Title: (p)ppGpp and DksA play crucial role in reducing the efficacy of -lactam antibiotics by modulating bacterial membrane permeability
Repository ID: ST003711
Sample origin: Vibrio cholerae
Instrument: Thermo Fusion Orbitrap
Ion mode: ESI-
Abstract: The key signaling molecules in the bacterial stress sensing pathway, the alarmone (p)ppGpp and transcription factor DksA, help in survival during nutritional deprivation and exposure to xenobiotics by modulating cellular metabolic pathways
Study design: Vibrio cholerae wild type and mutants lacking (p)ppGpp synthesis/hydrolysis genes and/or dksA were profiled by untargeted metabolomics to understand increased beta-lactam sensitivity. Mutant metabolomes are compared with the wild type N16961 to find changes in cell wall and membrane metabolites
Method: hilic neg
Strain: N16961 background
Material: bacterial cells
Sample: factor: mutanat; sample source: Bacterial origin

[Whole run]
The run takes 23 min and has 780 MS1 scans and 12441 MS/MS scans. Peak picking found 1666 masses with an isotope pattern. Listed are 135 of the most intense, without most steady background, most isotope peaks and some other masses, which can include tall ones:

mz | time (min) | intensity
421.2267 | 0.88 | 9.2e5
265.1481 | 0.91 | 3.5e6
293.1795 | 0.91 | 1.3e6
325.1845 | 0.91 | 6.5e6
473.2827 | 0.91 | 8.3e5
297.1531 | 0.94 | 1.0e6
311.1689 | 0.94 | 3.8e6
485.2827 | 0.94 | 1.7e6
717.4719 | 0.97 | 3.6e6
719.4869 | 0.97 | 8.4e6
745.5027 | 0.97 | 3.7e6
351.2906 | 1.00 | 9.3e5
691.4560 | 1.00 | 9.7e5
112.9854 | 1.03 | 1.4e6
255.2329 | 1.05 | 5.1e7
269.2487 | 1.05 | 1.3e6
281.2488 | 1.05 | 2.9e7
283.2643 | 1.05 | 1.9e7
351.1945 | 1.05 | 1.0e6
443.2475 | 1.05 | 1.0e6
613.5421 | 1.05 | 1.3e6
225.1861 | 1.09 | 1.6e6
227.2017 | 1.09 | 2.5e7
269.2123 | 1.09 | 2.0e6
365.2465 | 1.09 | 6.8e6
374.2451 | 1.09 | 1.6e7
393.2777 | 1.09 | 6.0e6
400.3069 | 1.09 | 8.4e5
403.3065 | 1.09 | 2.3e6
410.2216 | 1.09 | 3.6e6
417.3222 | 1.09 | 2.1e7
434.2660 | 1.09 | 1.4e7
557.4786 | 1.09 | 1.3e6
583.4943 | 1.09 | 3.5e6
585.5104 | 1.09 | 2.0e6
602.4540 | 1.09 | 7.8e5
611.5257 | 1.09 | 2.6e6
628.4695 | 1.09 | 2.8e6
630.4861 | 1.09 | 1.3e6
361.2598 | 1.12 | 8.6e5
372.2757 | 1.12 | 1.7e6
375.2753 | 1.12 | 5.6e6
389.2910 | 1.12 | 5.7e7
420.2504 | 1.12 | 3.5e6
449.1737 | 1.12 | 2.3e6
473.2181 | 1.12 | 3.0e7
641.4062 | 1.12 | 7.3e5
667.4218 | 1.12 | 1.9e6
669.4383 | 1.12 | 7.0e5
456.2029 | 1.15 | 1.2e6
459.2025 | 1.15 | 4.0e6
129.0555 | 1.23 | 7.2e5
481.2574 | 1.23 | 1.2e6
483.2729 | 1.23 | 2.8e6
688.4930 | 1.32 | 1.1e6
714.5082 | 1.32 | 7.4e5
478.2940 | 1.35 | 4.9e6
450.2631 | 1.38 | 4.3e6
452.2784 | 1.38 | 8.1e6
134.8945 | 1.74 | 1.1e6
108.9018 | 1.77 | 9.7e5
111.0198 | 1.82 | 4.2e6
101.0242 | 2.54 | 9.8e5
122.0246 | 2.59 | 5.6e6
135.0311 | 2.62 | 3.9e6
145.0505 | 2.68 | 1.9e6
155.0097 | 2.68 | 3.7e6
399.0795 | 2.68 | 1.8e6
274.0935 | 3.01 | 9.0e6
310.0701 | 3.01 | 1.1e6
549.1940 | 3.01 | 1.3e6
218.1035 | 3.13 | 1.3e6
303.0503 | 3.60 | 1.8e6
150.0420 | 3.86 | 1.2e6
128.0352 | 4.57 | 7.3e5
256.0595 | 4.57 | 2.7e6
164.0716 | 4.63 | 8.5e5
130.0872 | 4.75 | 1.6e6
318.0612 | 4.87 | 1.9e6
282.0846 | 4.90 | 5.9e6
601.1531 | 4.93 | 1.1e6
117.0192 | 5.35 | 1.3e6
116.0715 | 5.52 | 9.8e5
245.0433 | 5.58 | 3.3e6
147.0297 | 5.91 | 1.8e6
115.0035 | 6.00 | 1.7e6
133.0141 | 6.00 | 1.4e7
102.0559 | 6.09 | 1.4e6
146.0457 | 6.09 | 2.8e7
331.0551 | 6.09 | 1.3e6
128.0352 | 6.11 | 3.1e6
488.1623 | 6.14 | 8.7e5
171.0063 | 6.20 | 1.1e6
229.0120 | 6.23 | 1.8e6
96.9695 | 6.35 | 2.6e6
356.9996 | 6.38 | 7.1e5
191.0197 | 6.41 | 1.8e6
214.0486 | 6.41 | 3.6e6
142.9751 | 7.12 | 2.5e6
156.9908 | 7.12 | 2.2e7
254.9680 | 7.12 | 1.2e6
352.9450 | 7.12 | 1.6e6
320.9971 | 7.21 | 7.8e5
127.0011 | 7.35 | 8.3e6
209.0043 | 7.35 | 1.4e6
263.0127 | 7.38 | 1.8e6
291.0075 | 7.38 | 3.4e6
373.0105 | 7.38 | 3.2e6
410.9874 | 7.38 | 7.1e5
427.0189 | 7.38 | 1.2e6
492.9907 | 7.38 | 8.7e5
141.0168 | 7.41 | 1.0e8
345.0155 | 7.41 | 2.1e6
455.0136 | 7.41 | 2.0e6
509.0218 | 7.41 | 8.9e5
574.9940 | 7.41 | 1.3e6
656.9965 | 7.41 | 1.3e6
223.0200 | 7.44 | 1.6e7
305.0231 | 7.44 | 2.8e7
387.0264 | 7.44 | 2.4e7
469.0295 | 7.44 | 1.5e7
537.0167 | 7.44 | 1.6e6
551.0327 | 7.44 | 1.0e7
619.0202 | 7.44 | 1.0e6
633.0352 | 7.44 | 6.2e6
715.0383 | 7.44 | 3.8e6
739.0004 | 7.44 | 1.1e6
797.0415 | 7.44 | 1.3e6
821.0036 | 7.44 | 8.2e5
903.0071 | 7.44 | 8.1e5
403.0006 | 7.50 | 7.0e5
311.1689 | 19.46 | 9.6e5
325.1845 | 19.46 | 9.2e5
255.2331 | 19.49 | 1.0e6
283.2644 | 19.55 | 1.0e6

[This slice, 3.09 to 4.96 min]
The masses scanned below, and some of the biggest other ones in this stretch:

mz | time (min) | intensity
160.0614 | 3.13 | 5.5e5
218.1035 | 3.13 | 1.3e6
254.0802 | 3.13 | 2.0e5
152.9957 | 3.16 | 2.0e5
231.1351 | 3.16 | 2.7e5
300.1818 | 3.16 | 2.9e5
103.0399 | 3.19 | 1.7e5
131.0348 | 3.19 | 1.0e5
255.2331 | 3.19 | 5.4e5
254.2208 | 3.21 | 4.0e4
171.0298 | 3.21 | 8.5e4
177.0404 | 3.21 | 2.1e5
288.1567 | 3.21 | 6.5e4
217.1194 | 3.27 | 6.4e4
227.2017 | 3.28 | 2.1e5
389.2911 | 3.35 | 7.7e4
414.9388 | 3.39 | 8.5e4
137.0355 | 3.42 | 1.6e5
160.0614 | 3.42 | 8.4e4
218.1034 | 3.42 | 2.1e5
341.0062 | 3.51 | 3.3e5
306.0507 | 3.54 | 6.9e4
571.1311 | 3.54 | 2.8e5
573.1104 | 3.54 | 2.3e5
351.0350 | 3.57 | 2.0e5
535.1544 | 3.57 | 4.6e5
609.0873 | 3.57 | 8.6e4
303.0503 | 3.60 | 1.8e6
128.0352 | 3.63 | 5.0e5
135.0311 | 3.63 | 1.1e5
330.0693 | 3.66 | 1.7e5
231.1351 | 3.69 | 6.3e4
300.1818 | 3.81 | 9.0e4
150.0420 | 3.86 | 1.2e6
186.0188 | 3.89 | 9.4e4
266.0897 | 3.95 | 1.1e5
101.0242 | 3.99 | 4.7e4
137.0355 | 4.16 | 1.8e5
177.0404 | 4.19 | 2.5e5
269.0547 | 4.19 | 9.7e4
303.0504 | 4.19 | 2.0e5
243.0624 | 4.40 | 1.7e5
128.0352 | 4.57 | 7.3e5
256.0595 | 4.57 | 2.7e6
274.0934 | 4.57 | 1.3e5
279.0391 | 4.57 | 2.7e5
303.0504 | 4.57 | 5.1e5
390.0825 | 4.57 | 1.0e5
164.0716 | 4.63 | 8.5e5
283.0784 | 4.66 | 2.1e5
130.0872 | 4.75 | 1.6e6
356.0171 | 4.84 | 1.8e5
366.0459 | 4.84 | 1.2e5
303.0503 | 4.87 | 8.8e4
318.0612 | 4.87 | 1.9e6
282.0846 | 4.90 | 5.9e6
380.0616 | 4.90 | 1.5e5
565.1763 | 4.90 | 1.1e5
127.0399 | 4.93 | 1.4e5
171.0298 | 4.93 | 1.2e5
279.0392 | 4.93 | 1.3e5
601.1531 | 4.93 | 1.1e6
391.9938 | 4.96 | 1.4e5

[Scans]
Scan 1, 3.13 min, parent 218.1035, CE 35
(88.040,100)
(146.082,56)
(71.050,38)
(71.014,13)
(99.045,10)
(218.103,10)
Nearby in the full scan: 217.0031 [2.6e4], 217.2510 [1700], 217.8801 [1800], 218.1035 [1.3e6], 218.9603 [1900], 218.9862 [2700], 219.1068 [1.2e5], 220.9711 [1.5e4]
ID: [M-H]-, C9H17NO5, CC(C)(CO)C(O)C(=O)NCCC(=O)O, pantothenic acid [level 2]. Belongs to Organic oxygen compounds > Organooxygen compounds.
Assigned peaks:
  m/z 218.103 C9H16NO5- (precursor)
  m/z 146.082 C6H12NO3- from *NC(=O)C(O)C(C)(C)CO
  m/z 99.045 C5H7O2- (C4H9NO3 lost)
  m/z 88.040 C3H6NO2- (C6H10O3 lost)
  m/z 71.050 C4H7O- from *C(C)(C)CO
  m/z 71.014 C3H3O2- (C6H13NO3 lost)

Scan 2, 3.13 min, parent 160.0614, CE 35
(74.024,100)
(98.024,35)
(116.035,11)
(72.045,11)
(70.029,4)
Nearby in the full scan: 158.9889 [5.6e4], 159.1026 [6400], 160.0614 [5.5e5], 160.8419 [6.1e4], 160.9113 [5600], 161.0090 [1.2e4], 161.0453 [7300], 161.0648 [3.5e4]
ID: Level 2: C6H11NO4 | [M-H]- | CC(=O)NC(C(=O)O)C(C)O.
Assigned peaks:
  m/z 116.035 C4H6NO3- (C2H4O lost)
  m/z 98.024 C4H4NO2- (C2H6O2 lost)
  m/z 74.024 C2H4NO2- glycinate
  m/z 72.045 C3H6NO- (C3H4O3 lost)
  m/z 70.029 C3H4NO- (C3H6O3 lost)

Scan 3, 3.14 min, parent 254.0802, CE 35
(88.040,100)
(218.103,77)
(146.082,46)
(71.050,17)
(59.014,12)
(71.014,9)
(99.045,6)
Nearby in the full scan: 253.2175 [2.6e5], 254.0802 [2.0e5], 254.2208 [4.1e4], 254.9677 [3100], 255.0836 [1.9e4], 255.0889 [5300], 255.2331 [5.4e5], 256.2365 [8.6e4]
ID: Comes out with scan 1, and together they fit one molecule, C9H17NO5, as [M-H]- there and [M+Cl]- here. C9H17NO5, seen as [M+Cl]-; assigned to pantothenic acid, CC(C)(CO)C(O)C(=O)NCCC(=O)O. (p = 0.97). Likely class: Organooxygen compounds.
Structure candidates for C9H17NO5 [M+Cl]-, most likely first:
  pantothenic acid, CC(C)(CO)C(O)C(=O)NCCC(=O)O: 0.97
  other: 0.03
Assigned peaks:
  m/z 218.103 C9H16NO5- (HCl lost)
  m/z 146.082 C6H12NO3- from *NC(=O)C(O)C(C)(C)CO
  m/z 99.045 C5H7O2- (C4H10ClNO3 lost)
  m/z 88.040 C3H6NO2- (C6H11ClO3 lost)
  m/z 71.050 C4H7O- from *C(C)(C)CO
  m/z 71.014 C3H3O2- (C6H14ClNO3 lost)
  m/z 59.014 C2H3O2- acetate or sugar cross-ring ion

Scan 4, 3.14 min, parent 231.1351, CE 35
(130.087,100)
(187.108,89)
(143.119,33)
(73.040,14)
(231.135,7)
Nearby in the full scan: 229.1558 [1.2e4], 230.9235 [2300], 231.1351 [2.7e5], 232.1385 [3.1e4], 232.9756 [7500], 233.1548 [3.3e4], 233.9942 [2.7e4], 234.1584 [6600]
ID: Likely formula C10H20N2O4 ([M-H]-, ion C10H19N2O4-). (p = 1.00). Likely class: Carboxylic acids and derivatives.
Assigned peaks:
  m/z 231.135 C10H19N2O4- (precursor)
  m/z 187.108 C8H15N2O3- (C2H4O lost)
  m/z 143.119 C7H15N2O- (C3H4O3 lost)
  m/z 130.087 C6H12NO2- (C4H7NO2 lost)
  m/z 73.040 C2H5N2O- (C8H14O3 lost)

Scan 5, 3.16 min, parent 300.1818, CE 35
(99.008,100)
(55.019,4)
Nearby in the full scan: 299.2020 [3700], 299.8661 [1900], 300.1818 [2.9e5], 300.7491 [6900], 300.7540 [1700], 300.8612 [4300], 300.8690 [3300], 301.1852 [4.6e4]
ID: Likely formula C15H27NO5 ([M-H]-, ion C15H26NO5-). (p = 0.97).
Assigned peaks:
  m/z 99.008 C4H3O3-
  m/z 55.019 C3H3O-

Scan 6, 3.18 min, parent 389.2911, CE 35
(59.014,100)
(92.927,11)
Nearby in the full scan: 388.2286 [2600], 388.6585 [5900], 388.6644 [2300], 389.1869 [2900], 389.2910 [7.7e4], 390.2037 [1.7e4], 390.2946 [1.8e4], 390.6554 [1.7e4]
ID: Ion formula C21H41O6-; adduct and structure open. A better scan would help confirm this. (p = 0.91).
Assigned peaks:
  m/z 59.014 C2H3O2-

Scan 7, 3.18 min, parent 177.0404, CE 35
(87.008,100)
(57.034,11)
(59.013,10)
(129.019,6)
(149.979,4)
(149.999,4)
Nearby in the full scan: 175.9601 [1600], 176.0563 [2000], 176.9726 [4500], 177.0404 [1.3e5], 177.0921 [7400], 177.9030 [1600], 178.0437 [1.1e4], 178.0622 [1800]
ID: Ion formula C6H9O6-; adduct and structure open. (p = 1.00).
Assigned peaks:
  m/z 129.019 C5H5O4- (CH4O2 lost)
  m/z 87.008 C3H3O3- (C3H6O3 lost)
  m/z 59.013 C2H3O2- (C4H6O4 lost)
  m/z 57.034 C3H5O- (C3H4O5 lost)

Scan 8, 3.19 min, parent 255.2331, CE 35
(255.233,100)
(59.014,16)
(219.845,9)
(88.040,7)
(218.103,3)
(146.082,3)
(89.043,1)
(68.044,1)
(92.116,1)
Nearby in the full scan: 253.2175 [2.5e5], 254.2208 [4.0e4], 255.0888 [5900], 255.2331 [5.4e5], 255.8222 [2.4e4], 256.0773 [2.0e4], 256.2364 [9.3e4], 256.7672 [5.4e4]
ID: Likely formula C16H32O2 ([M-H]-, ion C16H31O2-).

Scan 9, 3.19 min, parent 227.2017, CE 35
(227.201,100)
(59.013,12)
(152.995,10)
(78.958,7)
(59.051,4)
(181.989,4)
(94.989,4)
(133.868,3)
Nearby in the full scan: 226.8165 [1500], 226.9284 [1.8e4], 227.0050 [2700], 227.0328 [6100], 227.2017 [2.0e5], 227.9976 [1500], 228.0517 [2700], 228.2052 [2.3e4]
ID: Best ion formula, uncertain: C14H27O2-.

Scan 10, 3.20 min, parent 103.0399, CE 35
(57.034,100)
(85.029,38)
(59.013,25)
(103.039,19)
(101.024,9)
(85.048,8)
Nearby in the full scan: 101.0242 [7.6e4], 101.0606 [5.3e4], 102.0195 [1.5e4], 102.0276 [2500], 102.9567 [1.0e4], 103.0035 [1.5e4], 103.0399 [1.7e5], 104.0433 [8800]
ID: Ion formula C4H7O3-; adduct and structure open. (p = 1.00).
Assigned peaks:
  m/z 103.039 C4H7O3- (precursor)
  m/z 85.029 C4H5O2- (H2O lost)
  m/z 59.013 C2H3O2- (C2H4O lost)
  m/z 57.034 C3H5O- (CH2O2 lost)

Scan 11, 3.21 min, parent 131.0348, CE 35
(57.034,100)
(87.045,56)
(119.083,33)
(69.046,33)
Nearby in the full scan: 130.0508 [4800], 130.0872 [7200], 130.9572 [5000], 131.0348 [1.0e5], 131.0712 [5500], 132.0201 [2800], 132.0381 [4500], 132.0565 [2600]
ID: Ion formula C5H7O4-; adduct and structure open. (p = 1.00).
Assigned peaks:
  m/z 87.045 C4H7O2- (CO2 lost)
  m/z 57.034 C3H5O- (C2H2O3 lost)

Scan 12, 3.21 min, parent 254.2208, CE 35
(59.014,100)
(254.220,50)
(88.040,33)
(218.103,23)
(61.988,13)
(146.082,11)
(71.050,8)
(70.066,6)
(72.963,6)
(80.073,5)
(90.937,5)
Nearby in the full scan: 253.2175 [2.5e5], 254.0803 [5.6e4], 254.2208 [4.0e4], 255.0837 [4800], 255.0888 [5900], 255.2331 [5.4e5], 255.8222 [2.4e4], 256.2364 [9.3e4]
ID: Best ion formula, uncertain: C16H29O2-. The selected precursor is its M+1 isotope peak. (p = 0.75) The spectrum may be mixed.

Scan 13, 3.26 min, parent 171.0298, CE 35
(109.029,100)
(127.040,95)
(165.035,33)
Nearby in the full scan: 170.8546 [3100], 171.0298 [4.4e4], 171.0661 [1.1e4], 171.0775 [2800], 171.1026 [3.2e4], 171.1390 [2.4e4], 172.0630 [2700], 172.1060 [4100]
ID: Likely formula C7H8O5 ([M-H]-, ion C7H7O5-). (p = 0.83) The spectrum may be mixed.
Structure candidates for C7H8O5 [M-H]-, most likely first:
  3-dehydroshikimate, O=C(O)C1=CC(=O)C(O)C(O)C1: 0.26
  3,4-dihydroxy-5-oxocyclohex-3-ene-1-carboxylic acid, O=C1CC(C(=O)O)CC(O)=C1O: 0.08
  3,4,5-trihydroxycyclohexa-1,3-diene-1-carboxylic acid, O=C(O)C1=CC(O)=C(O)C(O)C1: 0.07
  3,4,5-trihydroxycyclohexa-1,5-diene-1-carboxylic acid, O=C(O)C1=CC(O)C(O)C(O)=C1: 0.07
  other: 0.52
Assigned peaks:
  m/z 127.040 C6H7O3- (CO2 lost)
  m/z 109.029 C6H5O2- (CH2O3 lost)

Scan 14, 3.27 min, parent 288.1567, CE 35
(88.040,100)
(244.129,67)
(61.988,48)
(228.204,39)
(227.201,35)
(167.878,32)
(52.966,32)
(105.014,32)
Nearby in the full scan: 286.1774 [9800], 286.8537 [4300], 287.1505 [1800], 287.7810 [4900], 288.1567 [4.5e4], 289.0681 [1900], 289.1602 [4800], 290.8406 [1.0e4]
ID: Best ion formula, uncertain: C12H22N3O5-. (p = 0.69).
Assigned peaks:
  m/z 244.129 C10H18N3O4- (C2H4O lost)
  m/z 88.040 C3H6NO2-

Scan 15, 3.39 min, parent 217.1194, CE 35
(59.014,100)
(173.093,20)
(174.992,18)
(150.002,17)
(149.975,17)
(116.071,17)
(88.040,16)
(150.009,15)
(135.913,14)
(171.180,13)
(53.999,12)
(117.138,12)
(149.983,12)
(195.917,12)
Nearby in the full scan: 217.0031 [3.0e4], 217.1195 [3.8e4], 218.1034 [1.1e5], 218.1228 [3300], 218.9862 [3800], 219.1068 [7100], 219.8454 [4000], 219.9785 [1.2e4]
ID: Ion formula C9H17N2O4-; adduct and structure open. (p = 0.93).
Assigned peaks:
  m/z 173.093 C7H13N2O3- (C2H4O lost)
  m/z 116.071 C5H10NO2- (C4H7NO2 lost)
  m/z 88.040 C3H6NO2- (C6H11NO2 lost)
  m/z 59.014 C2H3O2- (C7H14N2O2 lost)
  m/z 53.999 C2NO- (C7H17NO3 lost)

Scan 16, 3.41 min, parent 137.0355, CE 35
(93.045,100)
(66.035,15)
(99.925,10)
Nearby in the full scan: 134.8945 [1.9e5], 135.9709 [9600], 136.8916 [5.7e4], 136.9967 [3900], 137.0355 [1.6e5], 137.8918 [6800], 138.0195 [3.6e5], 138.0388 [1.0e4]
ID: Likely formula C6H6N2O2 ([M-H]-, ion C6H5N2O2-). (p = 0.98).
Structure candidates for C6H6N2O2 [M-H]-, most likely first:
  Urocanic acid, O=C(O)C=Cc1cnc[nH]1: 0.26
  2-aminonicotinic acid, Nc1ncccc1C(=O)O: 0.08
  6-aminonicotinic acid, Nc1ccc(C(=O)O)cn1: 0.03
  other: 0.63
Assigned peaks:
  m/z 93.045 C5H5N2- (CO2 lost)
  m/z 66.035 C4H4N- (C2HNO2 lost)

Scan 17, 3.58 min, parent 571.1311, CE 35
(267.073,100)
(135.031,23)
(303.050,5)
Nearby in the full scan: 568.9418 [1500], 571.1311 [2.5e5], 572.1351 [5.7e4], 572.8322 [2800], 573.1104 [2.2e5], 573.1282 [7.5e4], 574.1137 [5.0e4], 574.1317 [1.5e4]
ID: Ion formula C20H24ClN8O10-; adduct and structure open. This ion alone may not settle the call. (p = 0.97).
Assigned peaks:
  m/z 135.031 C5H3N4O-

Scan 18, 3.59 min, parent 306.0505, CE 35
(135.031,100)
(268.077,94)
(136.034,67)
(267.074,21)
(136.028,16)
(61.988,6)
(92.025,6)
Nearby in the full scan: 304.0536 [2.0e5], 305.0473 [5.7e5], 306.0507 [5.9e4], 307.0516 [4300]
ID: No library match. No formula scored well.

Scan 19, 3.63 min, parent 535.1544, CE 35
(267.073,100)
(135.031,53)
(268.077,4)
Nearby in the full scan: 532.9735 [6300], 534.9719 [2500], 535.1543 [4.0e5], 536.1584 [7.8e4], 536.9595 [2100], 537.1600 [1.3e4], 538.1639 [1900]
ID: Ion formula C20H23N8O10-; adduct and structure open. (p = 0.99). Likely class: Purine nucleosides.
Assigned peaks:
  m/z 135.031 C5H3N4O-

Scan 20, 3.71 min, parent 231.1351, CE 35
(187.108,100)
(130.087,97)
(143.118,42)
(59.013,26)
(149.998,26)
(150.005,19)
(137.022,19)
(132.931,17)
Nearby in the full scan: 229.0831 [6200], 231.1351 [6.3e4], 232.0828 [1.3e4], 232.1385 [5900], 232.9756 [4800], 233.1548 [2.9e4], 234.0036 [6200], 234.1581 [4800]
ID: Likely formula C10H20N2O4 ([M-H]-, ion C10H19N2O4-). (p = 0.96). Likely class: Carboxylic acids and derivatives.
Assigned peaks:
  m/z 187.108 C8H15N2O3- (C2H4O lost)
  m/z 143.118 C7H15N2O- (C3H4O3 lost)
  m/z 130.087 C6H12NO2- (C4H7NO2 lost)
  m/z 59.013 C2H3O2- (C8H16N2O2 lost)

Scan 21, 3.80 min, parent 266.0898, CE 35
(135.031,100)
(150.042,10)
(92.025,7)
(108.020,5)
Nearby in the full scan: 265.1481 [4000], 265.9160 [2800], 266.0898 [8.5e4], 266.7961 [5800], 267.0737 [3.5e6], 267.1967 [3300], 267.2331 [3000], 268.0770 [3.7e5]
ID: Likely formula C10H13N5O4 ([M-H]-, ion C10H12N5O4-). (p = 1.00). Likely class: Purine nucleosides.
Structure candidates for C10H13N5O4 [M-H]-, most likely first:
  2'-Deoxyguanosine, N=c1nc(O)c2ncn(C3CC(O)C(CO)O3)c2[nH]1: 0.08
  NC1C(O)C(CO)OC1n1cnc2c(=O)[nH]cnc21: 0.05
  Nc1nc2c(ncn2CC2(CO)OC2CO)c(=O)[nH]1: 0.04
  other: 0.83
Assigned peaks:
  m/z 150.042 C5H4N5O- (C5H8O3 lost)
  m/z 135.031 C5H3N4O- (C5H9NO3 lost)
  m/z 108.020 C4H2N3O- (C6H10N2O3 lost)
  m/z 92.025 C4H2N3- (C6H10N2O4 lost)

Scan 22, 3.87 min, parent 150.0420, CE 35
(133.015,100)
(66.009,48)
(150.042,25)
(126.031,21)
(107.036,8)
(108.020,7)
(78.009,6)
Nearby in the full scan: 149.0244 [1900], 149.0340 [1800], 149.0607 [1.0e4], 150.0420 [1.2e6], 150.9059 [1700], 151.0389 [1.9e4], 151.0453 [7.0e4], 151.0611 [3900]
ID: Putatively guanine (C5H5N5O, [M-H]-): c1(=O)[nH]c(N)nc2nc[nH]c12. Compound class: Organoheterocyclic compounds / Imidazopyrimidines.
Assigned peaks:
  m/z 150.042 C5H4N5O- (precursor)
  m/z 108.020 C4H2N3O- (CH2N2 lost)
  m/z 107.036 C4H3N4- (HNCO lost)
  m/z 78.009 C3N3- (C2H4N2O lost)

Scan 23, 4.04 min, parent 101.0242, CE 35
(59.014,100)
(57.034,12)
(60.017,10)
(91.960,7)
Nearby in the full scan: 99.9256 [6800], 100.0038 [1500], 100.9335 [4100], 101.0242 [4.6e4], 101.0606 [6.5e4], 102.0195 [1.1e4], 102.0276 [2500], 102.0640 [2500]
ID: Ion formula C4H5O3-; adduct and structure open. (p = 0.97).
Assigned peaks:
  m/z 59.014 C2H3O2- (C2H2O lost)
  m/z 57.034 C3H5O- (CO2 lost)

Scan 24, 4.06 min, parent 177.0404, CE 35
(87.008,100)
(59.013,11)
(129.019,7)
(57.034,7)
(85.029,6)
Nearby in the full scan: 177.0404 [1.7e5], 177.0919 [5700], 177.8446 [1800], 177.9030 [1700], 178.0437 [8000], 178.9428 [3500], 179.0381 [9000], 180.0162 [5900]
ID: Putatively 2-keto-3-deoxy-d-gluconic acid (C6H10O6, [M-H]-): O=C(O)C(=O)CC(O)C(O)CO. Belongs to Organic acids and derivatives > Keto acids and derivatives.
Assigned peaks:
  m/z 129.019 C5H5O4- (CH4O2 lost)
  m/z 87.008 C3H3O3- (C3H6O3 lost)
  m/z 85.029 C4H5O2- (C2H4O4 lost)
  m/z 59.013 C2H3O2- acetate or sugar cross-ring ion
  m/z 57.034 C3H5O- (C3H4O5 lost)

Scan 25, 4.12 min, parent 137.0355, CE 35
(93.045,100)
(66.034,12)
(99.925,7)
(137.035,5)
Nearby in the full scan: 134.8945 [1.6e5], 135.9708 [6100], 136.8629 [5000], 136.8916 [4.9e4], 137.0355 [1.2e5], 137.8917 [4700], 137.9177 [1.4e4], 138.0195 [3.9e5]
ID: Likely formula C6H6N2O2 ([M-H]-, ion C6H5N2O2-). (p = 0.98).
Structure candidates for C6H6N2O2 [M-H]-, most likely first:
  Urocanic acid, O=C(O)C=Cc1cnc[nH]1: 0.26
  2-aminonicotinic acid, Nc1ncccc1C(=O)O: 0.08
  6-aminonicotinic acid, Nc1ccc(C(=O)O)cn1: 0.03
  other: 0.63
Assigned peaks:
  m/z 137.035 C6H5N2O2- (precursor)
  m/z 93.045 C5H5N2- (CO2 lost)
  m/z 66.034 C4H4N- (C2HNO2 lost)

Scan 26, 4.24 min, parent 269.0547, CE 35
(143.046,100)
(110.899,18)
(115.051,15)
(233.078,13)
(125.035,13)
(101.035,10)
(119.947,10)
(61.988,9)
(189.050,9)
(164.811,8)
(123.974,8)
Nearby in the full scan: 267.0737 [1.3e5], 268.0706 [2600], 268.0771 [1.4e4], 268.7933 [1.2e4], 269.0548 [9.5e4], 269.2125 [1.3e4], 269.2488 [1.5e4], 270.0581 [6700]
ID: Likely formula C8H14N2O6 ([M+Cl]-, ion C8H14ClN2O6-). (p = 0.92).
Structure candidates for C8H14N2O6 [M+Cl]-, most likely first:
  O=CNCC(=O)NC1OC(CO)C(O)C1O: 0.25
  O=CNCC(=O)NC1OCC(O)C(O)C1O (in silico): 0.10
  NC(=O)CN(C=O)C1OC(CO)C(O)C1O: 0.06
  other: 0.59
Assigned peaks:
  m/z 233.078 C8H13N2O6- (HCl lost)
  m/z 143.046 C5H7N2O3- (C3H7ClO3 lost)
  m/z 125.035 C5H5N2O2-
  m/z 115.051 C4H7N2O2- (C4H7ClO4 lost)
  m/z 101.035 C3H5N2O2- (C5H9ClO4 lost)

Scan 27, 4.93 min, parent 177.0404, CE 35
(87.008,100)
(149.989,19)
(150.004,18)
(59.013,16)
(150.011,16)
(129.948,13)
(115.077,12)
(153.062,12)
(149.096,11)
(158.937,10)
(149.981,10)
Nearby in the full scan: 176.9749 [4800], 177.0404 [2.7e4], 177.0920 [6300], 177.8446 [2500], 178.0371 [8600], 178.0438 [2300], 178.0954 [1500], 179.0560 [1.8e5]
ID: Ion formula C6H9O6-; adduct and structure open. A better scan would help confirm this. (p = 0.98).
Assigned peaks:
  m/z 87.008 C3H3O3- (C3H6O3 lost)
  m/z 59.013 C2H3O2- (C4H6O4 lost)

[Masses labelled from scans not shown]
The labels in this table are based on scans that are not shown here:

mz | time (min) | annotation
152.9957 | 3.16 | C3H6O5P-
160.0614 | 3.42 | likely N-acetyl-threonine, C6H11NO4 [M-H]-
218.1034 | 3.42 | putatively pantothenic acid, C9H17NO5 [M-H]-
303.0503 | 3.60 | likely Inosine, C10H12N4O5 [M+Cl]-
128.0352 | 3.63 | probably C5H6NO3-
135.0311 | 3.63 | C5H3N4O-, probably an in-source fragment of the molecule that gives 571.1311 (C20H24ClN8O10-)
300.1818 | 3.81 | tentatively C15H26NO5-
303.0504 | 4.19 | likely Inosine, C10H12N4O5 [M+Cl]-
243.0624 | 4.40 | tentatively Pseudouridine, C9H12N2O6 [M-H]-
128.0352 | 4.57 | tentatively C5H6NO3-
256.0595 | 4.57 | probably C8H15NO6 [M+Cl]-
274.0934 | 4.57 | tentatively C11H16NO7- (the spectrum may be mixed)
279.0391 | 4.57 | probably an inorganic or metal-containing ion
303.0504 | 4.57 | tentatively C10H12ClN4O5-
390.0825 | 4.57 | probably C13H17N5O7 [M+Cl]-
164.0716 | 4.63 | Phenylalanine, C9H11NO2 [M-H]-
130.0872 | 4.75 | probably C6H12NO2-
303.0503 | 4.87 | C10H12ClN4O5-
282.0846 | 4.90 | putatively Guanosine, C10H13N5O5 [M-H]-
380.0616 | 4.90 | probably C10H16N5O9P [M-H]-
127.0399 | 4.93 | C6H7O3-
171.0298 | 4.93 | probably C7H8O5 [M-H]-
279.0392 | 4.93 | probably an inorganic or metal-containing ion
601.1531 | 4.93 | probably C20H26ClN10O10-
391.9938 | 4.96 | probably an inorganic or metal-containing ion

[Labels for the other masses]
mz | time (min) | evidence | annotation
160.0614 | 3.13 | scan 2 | putatively CC(=O)NC(C(=O)O)C(C)O, C6H11NO4 [M-H]-
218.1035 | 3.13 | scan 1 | putatively pantothenic acid, C9H17NO5 [M-H]-
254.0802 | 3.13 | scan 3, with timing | probably [M+Cl]- of the molecule that gives 218.1035 (putatively pantothenic acid)
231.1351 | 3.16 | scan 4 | probably C10H20N2O4 [M-H]-
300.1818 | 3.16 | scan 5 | probably C15H27NO5 [M-H]-
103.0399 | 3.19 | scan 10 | C4H7O3-
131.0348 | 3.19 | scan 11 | C5H7O4-
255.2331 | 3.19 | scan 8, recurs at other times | probably C16H32O2 [M-H]- (perhaps background, or a peak's tail)
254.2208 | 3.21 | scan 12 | perhaps an isotope peak of C16H29O2-
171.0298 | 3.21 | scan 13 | probably C7H8O5 [M-H]- (the spectrum may be mixed)
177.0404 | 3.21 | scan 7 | C6H9O6-
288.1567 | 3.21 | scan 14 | tentatively C12H22N3O5-
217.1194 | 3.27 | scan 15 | C9H17N2O4-
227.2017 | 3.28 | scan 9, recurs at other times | tentatively C14H27O2- (perhaps background, or a peak's tail)
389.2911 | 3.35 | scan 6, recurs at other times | probably C21H41O6- (perhaps background, or a peak's tail)
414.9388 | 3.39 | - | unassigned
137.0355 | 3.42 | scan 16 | probably C6H6N2O2 [M-H]-
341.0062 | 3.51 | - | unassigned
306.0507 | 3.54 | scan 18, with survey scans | probably an isotope peak of 303.0503
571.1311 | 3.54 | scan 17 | probably C20H24ClN8O10-
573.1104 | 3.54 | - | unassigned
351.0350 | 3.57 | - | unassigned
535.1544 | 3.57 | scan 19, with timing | probably [2M-H]- of the molecule that gives 303.0503 (likely Inosine)
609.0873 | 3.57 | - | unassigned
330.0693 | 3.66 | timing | probably [M+NO3]- of the molecule that gives 303.0503 (likely Inosine)
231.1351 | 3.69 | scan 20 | probably C10H20N2O4 [M-H]-
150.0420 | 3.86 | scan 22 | putatively guanine, C5H5N5O [M-H]-
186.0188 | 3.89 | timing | probably [M+Cl]- of the molecule that gives 150.0420 (putatively guanine)
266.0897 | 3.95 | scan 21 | probably C10H13N5O4 [M-H]-
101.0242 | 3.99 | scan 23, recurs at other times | C4H5O3- (perhaps background, or a peak's tail)
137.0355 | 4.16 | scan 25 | probably C6H6N2O2 [M-H]-
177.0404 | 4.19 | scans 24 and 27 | putatively 2-keto-3-deoxy-d-gluconic acid, C6H10O6 [M-H]-
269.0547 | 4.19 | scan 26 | probably C8H14N2O6 [M+Cl]-
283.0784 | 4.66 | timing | probably [M+NO3]- of the molecule that gives 256.0595 (C8H15NO6)
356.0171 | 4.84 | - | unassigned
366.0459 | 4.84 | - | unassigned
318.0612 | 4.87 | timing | probably [M+Cl]- of the molecule that gives 282.0846 (putatively Guanosine)
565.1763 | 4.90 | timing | probably [2M-H]- of the molecule that gives 282.0846 (putatively Guanosine)

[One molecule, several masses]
- At 3.13 min, 2 masses probably come from one molecule, putatively pantothenic acid (C9H17NO5): 218.1035 [M-H]- and 254.0802 [M+Cl]-.
- At 3.60 min, 3 masses probably come from one molecule, likely Inosine (C10H12N4O5): 303.0503 [M+Cl]-, 330.0693 [M+NO3]- and 535.1544 [2M-H]-.
- At 3.86 min, 2 masses probably come from one molecule, putatively guanine (C5H5N5O): 150.0420 [M-H]- and 186.0188 [M+Cl]-.
- At 4.57 min, 2 masses probably come from one molecule, C8H15NO6: 256.0595 [M+Cl]- and 283.0784 [M+NO3]-.
- At 4.90 min, 3 masses probably come from one molecule, putatively Guanosine (C10H13N5O5): 282.0846 [M-H]-, 318.0612 [M+Cl]- and 565.1763 [2M-H]-.